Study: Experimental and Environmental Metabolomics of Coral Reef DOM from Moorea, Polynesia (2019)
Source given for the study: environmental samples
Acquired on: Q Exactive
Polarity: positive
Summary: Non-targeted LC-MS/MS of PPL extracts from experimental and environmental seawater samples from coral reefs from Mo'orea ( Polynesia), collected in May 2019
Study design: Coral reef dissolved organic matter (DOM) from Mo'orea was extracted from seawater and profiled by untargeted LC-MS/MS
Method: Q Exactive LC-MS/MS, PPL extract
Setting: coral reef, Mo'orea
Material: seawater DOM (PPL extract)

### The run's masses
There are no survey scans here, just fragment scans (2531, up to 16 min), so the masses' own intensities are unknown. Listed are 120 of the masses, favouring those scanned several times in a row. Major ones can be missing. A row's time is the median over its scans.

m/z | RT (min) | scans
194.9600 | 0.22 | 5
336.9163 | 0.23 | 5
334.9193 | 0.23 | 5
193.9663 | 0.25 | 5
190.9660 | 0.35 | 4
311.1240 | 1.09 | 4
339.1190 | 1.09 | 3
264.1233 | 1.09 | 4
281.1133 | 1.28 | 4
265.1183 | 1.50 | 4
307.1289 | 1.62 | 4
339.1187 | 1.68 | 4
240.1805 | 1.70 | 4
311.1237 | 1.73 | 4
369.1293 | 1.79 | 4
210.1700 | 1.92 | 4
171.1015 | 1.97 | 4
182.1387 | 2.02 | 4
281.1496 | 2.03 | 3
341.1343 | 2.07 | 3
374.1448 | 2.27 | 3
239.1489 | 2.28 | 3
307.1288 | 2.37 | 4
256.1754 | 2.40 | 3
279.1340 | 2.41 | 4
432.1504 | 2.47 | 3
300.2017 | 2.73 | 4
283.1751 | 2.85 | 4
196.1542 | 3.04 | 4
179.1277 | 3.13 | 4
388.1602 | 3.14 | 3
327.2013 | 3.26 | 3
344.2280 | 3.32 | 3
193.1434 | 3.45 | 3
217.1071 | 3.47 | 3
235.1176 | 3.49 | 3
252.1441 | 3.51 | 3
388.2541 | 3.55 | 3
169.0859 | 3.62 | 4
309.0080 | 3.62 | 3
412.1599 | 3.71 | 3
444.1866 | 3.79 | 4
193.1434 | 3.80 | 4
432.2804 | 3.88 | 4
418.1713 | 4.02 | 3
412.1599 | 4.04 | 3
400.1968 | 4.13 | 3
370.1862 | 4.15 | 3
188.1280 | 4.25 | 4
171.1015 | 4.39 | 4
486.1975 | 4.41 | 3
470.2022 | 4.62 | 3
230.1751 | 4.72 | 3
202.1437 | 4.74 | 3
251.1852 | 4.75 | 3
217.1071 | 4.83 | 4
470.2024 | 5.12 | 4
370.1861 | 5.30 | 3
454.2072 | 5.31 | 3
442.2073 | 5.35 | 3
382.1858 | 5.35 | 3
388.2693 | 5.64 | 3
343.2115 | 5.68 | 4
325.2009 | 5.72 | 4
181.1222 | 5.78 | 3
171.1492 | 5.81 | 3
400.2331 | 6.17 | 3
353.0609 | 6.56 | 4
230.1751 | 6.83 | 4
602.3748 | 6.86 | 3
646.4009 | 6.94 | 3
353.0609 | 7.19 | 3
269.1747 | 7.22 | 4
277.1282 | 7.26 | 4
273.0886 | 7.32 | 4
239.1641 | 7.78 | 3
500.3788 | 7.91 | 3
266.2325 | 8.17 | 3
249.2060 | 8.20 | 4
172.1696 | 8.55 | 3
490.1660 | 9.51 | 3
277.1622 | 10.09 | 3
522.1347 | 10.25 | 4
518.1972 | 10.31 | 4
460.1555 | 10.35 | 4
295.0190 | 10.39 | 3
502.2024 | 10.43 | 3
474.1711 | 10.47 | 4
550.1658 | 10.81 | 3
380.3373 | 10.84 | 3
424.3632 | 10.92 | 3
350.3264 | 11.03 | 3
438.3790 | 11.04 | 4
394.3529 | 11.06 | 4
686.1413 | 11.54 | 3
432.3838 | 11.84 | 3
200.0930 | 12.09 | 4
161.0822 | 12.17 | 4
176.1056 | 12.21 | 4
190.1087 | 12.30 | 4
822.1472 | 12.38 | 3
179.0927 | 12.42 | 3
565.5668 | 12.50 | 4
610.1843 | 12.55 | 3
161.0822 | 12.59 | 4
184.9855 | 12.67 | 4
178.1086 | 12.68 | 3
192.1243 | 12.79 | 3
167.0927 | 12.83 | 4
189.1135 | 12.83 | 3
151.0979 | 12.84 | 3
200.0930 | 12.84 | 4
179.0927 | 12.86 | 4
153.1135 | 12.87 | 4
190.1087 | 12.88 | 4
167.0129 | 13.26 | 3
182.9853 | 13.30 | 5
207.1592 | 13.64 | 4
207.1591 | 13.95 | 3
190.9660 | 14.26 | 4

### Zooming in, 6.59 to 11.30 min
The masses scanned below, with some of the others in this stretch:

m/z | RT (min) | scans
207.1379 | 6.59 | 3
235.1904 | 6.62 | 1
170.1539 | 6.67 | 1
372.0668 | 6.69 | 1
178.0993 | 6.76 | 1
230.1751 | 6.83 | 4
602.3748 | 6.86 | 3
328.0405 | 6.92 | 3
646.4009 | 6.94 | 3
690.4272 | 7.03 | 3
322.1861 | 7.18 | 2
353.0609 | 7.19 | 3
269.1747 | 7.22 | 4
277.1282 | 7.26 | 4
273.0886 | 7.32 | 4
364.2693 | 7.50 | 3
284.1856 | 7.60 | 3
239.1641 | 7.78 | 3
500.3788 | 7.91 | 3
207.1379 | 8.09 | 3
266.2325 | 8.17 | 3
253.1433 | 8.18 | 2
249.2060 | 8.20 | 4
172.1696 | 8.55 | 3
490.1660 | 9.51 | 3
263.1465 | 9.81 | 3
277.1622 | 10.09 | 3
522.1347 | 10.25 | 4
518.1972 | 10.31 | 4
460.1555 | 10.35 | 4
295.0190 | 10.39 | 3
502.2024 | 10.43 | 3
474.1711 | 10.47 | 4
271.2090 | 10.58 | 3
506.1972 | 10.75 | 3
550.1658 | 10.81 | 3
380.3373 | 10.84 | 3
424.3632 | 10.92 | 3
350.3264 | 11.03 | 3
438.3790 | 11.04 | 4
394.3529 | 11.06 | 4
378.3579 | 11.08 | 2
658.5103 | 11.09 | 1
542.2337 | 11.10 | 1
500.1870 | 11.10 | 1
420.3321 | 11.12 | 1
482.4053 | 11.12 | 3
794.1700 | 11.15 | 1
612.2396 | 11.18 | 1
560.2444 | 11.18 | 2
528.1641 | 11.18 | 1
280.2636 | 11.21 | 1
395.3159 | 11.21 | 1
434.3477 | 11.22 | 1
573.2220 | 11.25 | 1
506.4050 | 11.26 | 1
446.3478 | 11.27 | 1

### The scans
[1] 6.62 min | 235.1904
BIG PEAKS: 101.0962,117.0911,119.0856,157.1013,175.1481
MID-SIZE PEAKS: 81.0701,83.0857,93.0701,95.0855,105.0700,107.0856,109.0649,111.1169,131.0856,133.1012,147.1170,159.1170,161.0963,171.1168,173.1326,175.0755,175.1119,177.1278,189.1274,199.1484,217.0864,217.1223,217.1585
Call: Ion formula C12H27O4+; adduct and structure open. This scan alone may not settle the call.

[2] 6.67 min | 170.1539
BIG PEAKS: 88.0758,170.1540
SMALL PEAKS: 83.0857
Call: Likely formula C10H19NO ([M+H]+, ion C10H20NO+). Estimated probability 0.76.
Peak assignments: 170.1540: C10H20NO+ precursor; 88.0758: C4H10NO+ loss of C6H10; 83.0857: C6H11+ loss of C4H9NO

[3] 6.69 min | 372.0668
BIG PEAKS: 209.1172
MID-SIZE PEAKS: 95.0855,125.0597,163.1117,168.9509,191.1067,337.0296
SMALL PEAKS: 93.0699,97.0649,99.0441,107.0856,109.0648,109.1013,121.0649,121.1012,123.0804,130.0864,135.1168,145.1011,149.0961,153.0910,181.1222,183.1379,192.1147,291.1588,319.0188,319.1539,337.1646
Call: Precursor loses H2O + NH3 to 337.0296. By mass alone: 163.1117 C11H15O+, 153.0910 C9H13O2+, 149.0961 C10H13O+, 145.1011 C11H13+, 135.1168 C10H15+, 130.0864 C6H12NO2+, 125.0597 C7H9O2+, 123.0804 C8H11O+, 121.1012 C9H13+, 121.0649 C8H9O+, 109.1013 C8H13+, 107.0856 C8H11+, 99.0441 C5H7O2+, 97.0649 C6H9O+, 95.0855 C7H11+, 93.0699 C7H9+. Candidate ion formulas, none certain: C16H19ClNO5S+, score 0.17; C15H19NO6PS+, score 0.13.

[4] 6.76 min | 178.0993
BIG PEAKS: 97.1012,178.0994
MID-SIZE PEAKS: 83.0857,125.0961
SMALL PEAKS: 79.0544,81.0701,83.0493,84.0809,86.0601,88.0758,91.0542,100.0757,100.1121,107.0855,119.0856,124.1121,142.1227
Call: [M+H]+ of C8H16ClNO; best candidate, uncertain: 8-chlorooctanamide, NC(=O)CCCCCCCCl. Estimated probability 0.64.
Chance of each structure for C8H16ClNO [M+H]+: 8-chlorooctanamide, NC(=O)CCCCCCCCl: 0.64; none of these: 0.36
Peak assignments: 178.0994: C8H17ClNO+ precursor; 142.1227: C8H16NO+ loss of HCl; 100.1121: C6H14N+ loss of C2H3ClO; 100.0757: C5H10NO+ loss of C3H7Cl; 97.1012: C7H13+ loss of CH4ClNO; 86.0601: C4H8NO+ loss of C4H9Cl; 83.0857: C6H11+ loss of C2H6ClNO; 81.0701: C6H9+; 79.0544: C6H7+

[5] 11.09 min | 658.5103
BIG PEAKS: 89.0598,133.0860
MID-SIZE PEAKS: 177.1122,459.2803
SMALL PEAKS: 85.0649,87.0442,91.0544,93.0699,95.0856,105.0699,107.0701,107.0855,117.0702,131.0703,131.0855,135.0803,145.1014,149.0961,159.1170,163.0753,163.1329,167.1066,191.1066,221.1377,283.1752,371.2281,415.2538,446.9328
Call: Likely formula C33H68O11 ([M+NH4]+, ion C33H72NO11+). Estimated probability 0.75. Class: Organooxygen compounds.
Chance of each structure for C33H68O11 [M+NH4]+: C13-Alcohol-10-ethoxylate, CCCCCCCCCCCCCOCCOCCOCCOCCOCCOCCOCCOCCOCCOCCO: 0.22; CCCCCCCCCCCC(C)OCCOCCOCCOCCOCCOCCOCCOCCOCCOCCO: 0.20; CC(C)CCCCCCCCCCOCCOCCOCCOCCOCCOCCOCCOCCOCCOCCO: 0.05; none of these: 0.53
Peak assignments: 459.2803: C20H43O11+ loss of C13H29N; 177.1122: C8H17O4+; 163.1329: C8H19O3+; 149.0961: C10H13O+; 133.0860: C6H13O3+; 107.0855: C8H11+; 89.0598: C4H9O2+; 87.0442: C4H7O2+

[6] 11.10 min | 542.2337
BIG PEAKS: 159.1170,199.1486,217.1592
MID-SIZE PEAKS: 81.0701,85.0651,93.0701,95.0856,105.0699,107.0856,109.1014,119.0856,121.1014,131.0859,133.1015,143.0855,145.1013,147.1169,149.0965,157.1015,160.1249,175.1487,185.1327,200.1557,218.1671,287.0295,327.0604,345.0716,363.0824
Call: By mass alone: 159.1170 C12H15+, 157.1015 C12H13+, 149.0965 C10H13O+, 147.1169 C11H15+, 145.1013 C11H13+, 143.0855 C11H11+, 133.1015 C10H13+, 131.0859 C10H11+, 121.1014 C9H13+, 119.0856 C9H11+, 109.1014 C8H13+, 107.0856 C8H11+, 105.0699 C8H9+, 95.0856 C7H11+, 93.0701 C7H9+, 85.0651 C5H9O+, 81.0701 C6H9+.

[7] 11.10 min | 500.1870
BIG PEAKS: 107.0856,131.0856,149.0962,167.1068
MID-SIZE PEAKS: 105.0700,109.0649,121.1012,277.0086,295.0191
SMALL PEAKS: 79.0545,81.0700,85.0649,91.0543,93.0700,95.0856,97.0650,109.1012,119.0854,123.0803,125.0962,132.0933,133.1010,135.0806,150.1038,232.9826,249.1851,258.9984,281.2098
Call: By mass alone: 167.1068 C10H15O2+, 149.0962 C10H13O+, 131.0856 C10H11+, 121.1012 C9H13+, 109.0649 C7H9O+, 107.0856 C8H11+, 105.0700 C8H9+, 95.0856 C7H11+, 93.0700 C7H9+, 91.0543 C7H7+, 85.0649 C5H9O+, 81.0700 C6H9+, 79.0545 C6H7+. Candidate ion formulas, none certain: C21H30N3O11+, score 0.44.

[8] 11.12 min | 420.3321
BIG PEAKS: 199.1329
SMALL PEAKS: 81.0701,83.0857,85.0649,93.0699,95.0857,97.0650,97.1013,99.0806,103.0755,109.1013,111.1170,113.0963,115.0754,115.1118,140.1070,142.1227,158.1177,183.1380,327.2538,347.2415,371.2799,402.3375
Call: Best ion formula, uncertain: C22H46NO6+. Estimated probability 0.64.
Peak assignments: 327.2538: C19H35O4+; 199.1329: C11H19O3+; 158.1177: C8H16NO2+; 111.1170: C8H15+; 109.1013: C8H13+; 103.0755: C5H11O2+; 99.0806: C6H11O+; 95.0857: C7H11+; 81.0701: C6H9+

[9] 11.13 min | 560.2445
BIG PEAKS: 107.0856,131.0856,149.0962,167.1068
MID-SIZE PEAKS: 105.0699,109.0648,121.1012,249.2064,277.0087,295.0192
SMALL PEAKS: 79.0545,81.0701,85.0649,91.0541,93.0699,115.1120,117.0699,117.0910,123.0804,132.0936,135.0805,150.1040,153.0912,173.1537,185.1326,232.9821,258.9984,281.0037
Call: Candidate ion formulas, none certain: C24H38N3O12+, score 0.64. The first would be C24H37N3O12 as [M+H]+. Under C24H38N3O12+: assigned ions: 295.0192 C11H7N2O8+, 249.2064 C13H29O4+, 185.1326 C14H17+, 173.1537 C10H21O2+, 167.1068 C10H15O2+, 153.0912 C9H13O2+, 149.0962 C10H13O+, 135.0805 C9H11O+, 131.0856 C10H11+, 123.0804 C8H11O+, 121.1012 C9H13+, 117.0910 C6H13O2+, 117.0699 C9H9+, 115.1120 C7H15O+, 109.0648 C7H9O+, 107.0856 C8H11+, 105.0699 C8H9+, 93.0699 C7H9+, 91.0541 C7H7+, 85.0649 C5H9O+, 81.0701 C6H9+, 79.0545 C6H7+.

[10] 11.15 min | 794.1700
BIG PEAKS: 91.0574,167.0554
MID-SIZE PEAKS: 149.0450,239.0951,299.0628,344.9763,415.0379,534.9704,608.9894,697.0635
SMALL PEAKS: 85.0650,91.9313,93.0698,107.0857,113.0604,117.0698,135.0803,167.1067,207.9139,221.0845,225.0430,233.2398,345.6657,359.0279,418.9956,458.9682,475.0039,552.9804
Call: By mass alone: 167.1067 C10H15O2+, 149.0450 C5H9O5+, 135.0803 C9H11O+, 117.0698 C9H9+, 107.0857 C8H11+, 93.0698 C7H9+, 85.0650 C5H9O+.

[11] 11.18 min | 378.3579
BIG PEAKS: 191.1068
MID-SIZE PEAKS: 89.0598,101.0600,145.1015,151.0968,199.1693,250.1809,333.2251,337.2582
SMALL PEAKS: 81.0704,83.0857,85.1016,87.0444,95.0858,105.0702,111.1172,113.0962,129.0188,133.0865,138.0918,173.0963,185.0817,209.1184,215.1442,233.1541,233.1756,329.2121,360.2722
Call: Best ion formula, uncertain: C21H48NO4+.

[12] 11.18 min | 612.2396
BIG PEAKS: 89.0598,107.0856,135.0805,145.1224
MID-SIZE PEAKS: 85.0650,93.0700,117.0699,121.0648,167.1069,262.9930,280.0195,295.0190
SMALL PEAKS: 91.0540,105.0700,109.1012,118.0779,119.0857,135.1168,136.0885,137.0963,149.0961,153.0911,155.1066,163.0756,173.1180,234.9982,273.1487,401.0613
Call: By mass alone: 167.1069 C10H15O2+, 155.1066 C9H15O2+, 153.0911 C9H13O2+, 149.0961 C10H13O+, 145.1224 C8H17O2+, 137.0963 C9H13O+, 135.1168 C10H15+, 135.0805 C9H11O+, 121.0648 C8H9O+, 119.0857 C9H11+, 117.0699 C9H9+, 109.1012 C8H13+, 107.0856 C8H11+, 105.0700 C8H9+, 93.0700 C7H9+, 91.0540 C7H7+, 89.0598 C4H9O2+, 85.0650 C5H9O+. Commonly read as 89.0598 (polyethylene glycol unit), though other structures fit. Candidate ion formulas, none certain: C27H38N3O13+, score 0.14.

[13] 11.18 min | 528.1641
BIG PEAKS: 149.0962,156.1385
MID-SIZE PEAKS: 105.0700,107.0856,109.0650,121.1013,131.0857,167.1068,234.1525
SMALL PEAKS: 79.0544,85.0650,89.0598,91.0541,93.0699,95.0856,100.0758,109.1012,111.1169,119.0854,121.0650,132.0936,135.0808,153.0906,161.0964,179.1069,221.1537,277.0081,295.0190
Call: By mass alone: 167.1068 C10H15O2+, 156.1385 C9H18NO+, 149.0962 C10H13O+, 135.0808 C9H11O+, 131.0857 C10H11+, 121.1013 C9H13+, 121.0650 C8H9O+, 119.0854 C9H11+, 111.1169 C8H15+, 109.1012 C8H13+, 109.0650 C7H9O+, 107.0856 C8H11+, 105.0700 C8H9+, 100.0758 C5H10NO+, 95.0856 C7H11+, 93.0699 C7H9+, 91.0541 C7H7+, 89.0598 C4H9O2+, 85.0650 C5H9O+, 79.0544 C6H7+. Candidate ion formulas, none certain: C22H30N3O10S+, score 0.10.

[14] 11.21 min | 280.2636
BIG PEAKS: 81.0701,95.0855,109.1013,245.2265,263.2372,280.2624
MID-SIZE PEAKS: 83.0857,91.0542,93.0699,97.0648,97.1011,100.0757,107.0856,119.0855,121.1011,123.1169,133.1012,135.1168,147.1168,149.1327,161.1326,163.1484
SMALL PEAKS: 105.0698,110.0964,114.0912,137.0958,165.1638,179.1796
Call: Likely the lipid FA 18:2 amide (C18H33NO, [M+H]+). Estimated probability 0.78.
Peak assignments: 280.2624: C18H34NO+ precursor; 263.2372: C18H31O+ loss of NH3; 245.2265: C18H29+ loss of H2O + NH3; 179.1796: C13H23+ loss of C5H11NO; 165.1638: C12H21+ loss of C6H13NO; 163.1484: C12H19+ loss of C6H15NO; 149.1327: C11H17+ loss of C7H17NO; 147.1168: C11H15+; 137.0958: C9H13O+ loss of C9H21N; 135.1168: C10H15+ loss of C8H19NO; 133.1012: C10H13+; 123.1169: C9H15+ loss of C9H19NO; 121.1011: C9H13+ loss of C9H21NO; 119.0855: C9H11+; 114.0912: C6H12NO+ loss of C12H22; 110.0964: C7H12N+ loss of C11H22O; 109.1013: C8H13+ loss of C10H21NO; 107.0856: C8H11+ loss of C10H23NO; 105.0698: C8H9+; 100.0757: C5H10NO+ loss of C13H24; 97.1011: C7H13+ loss of C11H21NO; 97.0648: C6H9O+ loss of C12H25N; 95.0855: C7H11+ loss of C11H23NO; 93.0699: C7H9+ loss of C11H25NO; 91.0542: C7H7+; 83.0857: C6H11+ loss of C12H23NO; 81.0701: C6H9+ loss of C12H25NO

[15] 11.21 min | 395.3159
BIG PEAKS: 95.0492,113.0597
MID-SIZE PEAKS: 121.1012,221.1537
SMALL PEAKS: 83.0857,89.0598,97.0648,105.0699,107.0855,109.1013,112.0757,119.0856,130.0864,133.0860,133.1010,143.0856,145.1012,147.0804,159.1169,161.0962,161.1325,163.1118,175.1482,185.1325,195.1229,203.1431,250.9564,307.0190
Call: Likely formula C24H42O4 ([M+H]+, ion C24H43O4+). Estimated probability 0.85.
Peak assignments: 221.1537: C14H21O2+ loss of C10H22O2; 203.1431: C14H19O+; 185.1325: C14H17+; 163.1118: C11H15O+; 161.1325: C12H17+; 159.1169: C12H15+; 147.0804: C10H11O+; 145.1012: C11H13+; 121.1012: C9H13+; 119.0856: C9H11+; 113.0597: C6H9O2+; 109.1013: C8H13+; 95.0492: C6H7O+; 83.0857: C6H11+

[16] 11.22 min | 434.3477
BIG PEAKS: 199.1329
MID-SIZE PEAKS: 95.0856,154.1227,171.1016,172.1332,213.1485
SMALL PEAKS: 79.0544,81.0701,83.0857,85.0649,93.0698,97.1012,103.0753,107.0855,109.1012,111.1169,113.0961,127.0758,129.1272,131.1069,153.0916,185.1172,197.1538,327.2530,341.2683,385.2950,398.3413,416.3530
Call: Best ion formula, uncertain: C23H48NO6+. This scan alone may not settle the call. Estimated probability 0.72.
Peak assignments: 385.2950: C22H41O5+; 341.2683: C20H37O4+; 213.1485: C12H21O3+; 199.1329: C11H19O3+; 185.1172: C10H17O3+; 172.1332: C9H18NO2+; 171.1016: C9H15O3+; 154.1227: C9H16NO+; 113.0961: C7H13O+; 111.1169: C8H15+; 109.1012: C8H13+; 103.0753: C5H11O2+; 97.1012: C7H13+; 95.0856: C7H11+; 93.0698: C7H9+; 85.0649: C5H9O+; 83.0857: C6H11+; 81.0701: C6H9+

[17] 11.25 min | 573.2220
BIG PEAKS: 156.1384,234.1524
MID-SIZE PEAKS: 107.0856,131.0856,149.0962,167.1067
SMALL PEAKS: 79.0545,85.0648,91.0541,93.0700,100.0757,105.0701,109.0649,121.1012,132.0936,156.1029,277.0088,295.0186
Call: By mass alone: 167.1067 C10H15O2+, 156.1384 C9H18NO+, 149.0962 C10H13O+, 131.0856 C10H11+, 121.1012 C9H13+, 109.0649 C7H9O+, 107.0856 C8H11+, 105.0701 C8H9+, 100.0757 C5H10NO+. Candidate ion formulas, none certain: C24H37N4O10S+, score 0.19.

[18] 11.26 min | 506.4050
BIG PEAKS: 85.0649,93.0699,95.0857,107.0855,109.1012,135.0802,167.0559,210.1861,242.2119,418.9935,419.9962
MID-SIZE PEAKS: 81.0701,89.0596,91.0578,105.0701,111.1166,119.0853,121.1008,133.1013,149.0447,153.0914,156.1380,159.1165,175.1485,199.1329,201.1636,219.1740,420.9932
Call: Best ion formula, uncertain: C27H56NO7+. This ion alone may not settle the call. Estimated probability 0.62.
Peak assignments: 242.2119: C14H28NO2+; 219.1740: C15H23O+; 210.1861: C13H24NO+; 201.1636: C15H21+; 199.1329: C11H19O3+; 175.1485: C13H19+; 167.0559: C5H11O6+; 159.1165: C12H15+; 156.1380: C9H18NO+; 153.0914: C9H13O2+; 149.0447: C5H9O5+; 135.0802: C9H11O+; 133.1013: C10H13+; 121.1008: C9H13+; 119.0853: C9H11+; 111.1166: C8H15+; 109.1012: C8H13+; 107.0855: C8H11+; 105.0701: C8H9+; 95.0857: C7H11+; 93.0699: C7H9+; 85.0649: C5H9O+; 81.0701: C6H9+

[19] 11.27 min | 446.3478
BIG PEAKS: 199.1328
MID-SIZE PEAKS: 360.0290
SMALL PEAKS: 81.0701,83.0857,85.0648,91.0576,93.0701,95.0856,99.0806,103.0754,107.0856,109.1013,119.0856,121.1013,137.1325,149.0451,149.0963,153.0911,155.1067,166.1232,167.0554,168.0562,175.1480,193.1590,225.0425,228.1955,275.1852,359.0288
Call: Likely formula C24H44O6 ([M+NH4]+, ion C24H48NO6+). Estimated probability 0.88.
Peak assignments: 275.1852: C14H27O5+ loss of C10H21NO; 228.1955: C13H26NO2+; 199.1328: C11H19O3+; 175.1480: C13H19+; 167.0554: C5H11O6+; 166.1232: C10H16NO+; 109.1013: C8H13+; 95.0856: C7H11+; 81.0701: C6H9+

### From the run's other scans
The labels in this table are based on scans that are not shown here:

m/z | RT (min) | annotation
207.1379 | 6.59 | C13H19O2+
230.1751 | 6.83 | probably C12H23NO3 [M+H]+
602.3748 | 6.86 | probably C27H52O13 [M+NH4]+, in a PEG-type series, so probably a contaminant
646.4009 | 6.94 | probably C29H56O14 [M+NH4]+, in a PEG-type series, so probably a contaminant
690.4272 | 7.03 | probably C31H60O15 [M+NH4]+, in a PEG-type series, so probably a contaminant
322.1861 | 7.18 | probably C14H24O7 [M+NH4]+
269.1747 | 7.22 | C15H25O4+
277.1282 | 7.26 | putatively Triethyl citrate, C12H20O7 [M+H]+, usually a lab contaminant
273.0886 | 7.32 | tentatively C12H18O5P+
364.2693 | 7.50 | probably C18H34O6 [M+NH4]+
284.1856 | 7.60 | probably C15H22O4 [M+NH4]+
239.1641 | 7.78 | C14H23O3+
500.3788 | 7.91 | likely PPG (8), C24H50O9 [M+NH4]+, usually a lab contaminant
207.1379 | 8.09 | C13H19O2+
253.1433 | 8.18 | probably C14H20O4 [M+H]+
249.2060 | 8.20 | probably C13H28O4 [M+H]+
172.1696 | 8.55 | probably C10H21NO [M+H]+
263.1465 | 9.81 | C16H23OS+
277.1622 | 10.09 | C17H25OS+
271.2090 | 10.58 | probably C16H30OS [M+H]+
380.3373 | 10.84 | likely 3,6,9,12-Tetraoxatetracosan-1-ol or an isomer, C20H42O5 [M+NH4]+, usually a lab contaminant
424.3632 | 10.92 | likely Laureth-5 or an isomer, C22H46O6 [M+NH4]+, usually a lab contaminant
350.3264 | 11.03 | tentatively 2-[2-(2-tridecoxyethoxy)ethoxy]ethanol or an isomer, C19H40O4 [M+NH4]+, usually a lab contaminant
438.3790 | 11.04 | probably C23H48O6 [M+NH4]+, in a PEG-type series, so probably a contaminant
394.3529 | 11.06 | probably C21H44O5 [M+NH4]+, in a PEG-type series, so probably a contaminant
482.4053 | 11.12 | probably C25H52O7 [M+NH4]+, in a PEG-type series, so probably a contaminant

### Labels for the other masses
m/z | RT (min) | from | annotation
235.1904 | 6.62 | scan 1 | probably C12H27O4+
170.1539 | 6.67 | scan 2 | probably C10H19NO [M+H]+
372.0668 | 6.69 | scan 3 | unknown
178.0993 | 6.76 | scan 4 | tentatively 8-chlorooctanamide, C8H16ClNO [M+H]+
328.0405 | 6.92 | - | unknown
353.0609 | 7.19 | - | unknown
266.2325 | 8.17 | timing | probably [M+NH4]+ of the molecule that gives 249.2060 (C13H28O4)
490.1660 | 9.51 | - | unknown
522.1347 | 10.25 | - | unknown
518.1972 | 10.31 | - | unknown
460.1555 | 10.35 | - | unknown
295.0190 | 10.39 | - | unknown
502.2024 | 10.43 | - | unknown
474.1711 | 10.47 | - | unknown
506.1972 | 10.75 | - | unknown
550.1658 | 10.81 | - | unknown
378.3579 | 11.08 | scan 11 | tentatively C21H48NO4+
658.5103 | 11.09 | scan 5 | probably C33H68O11 [M+NH4]+
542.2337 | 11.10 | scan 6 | unknown
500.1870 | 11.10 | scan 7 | unknown
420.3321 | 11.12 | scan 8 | tentatively C22H46NO6+
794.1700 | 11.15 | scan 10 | unknown
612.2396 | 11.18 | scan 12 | unknown
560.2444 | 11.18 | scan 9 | unknown
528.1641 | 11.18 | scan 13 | unknown
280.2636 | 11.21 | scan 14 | likely FA 18:2 amide, C18H33NO [M+H]+
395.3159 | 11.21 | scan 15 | probably C24H42O4 [M+H]+
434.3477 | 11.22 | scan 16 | tentatively C23H48NO6+
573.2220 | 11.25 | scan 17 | unknown
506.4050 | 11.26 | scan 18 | tentatively C27H56NO7+
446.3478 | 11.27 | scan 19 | probably C24H44O6 [M+NH4]+

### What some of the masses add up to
- At 8.20 min, 2 masses probably come from one molecule, C13H28O4: 249.2060 [M+H]+ and 266.2325 [M+NH4]+.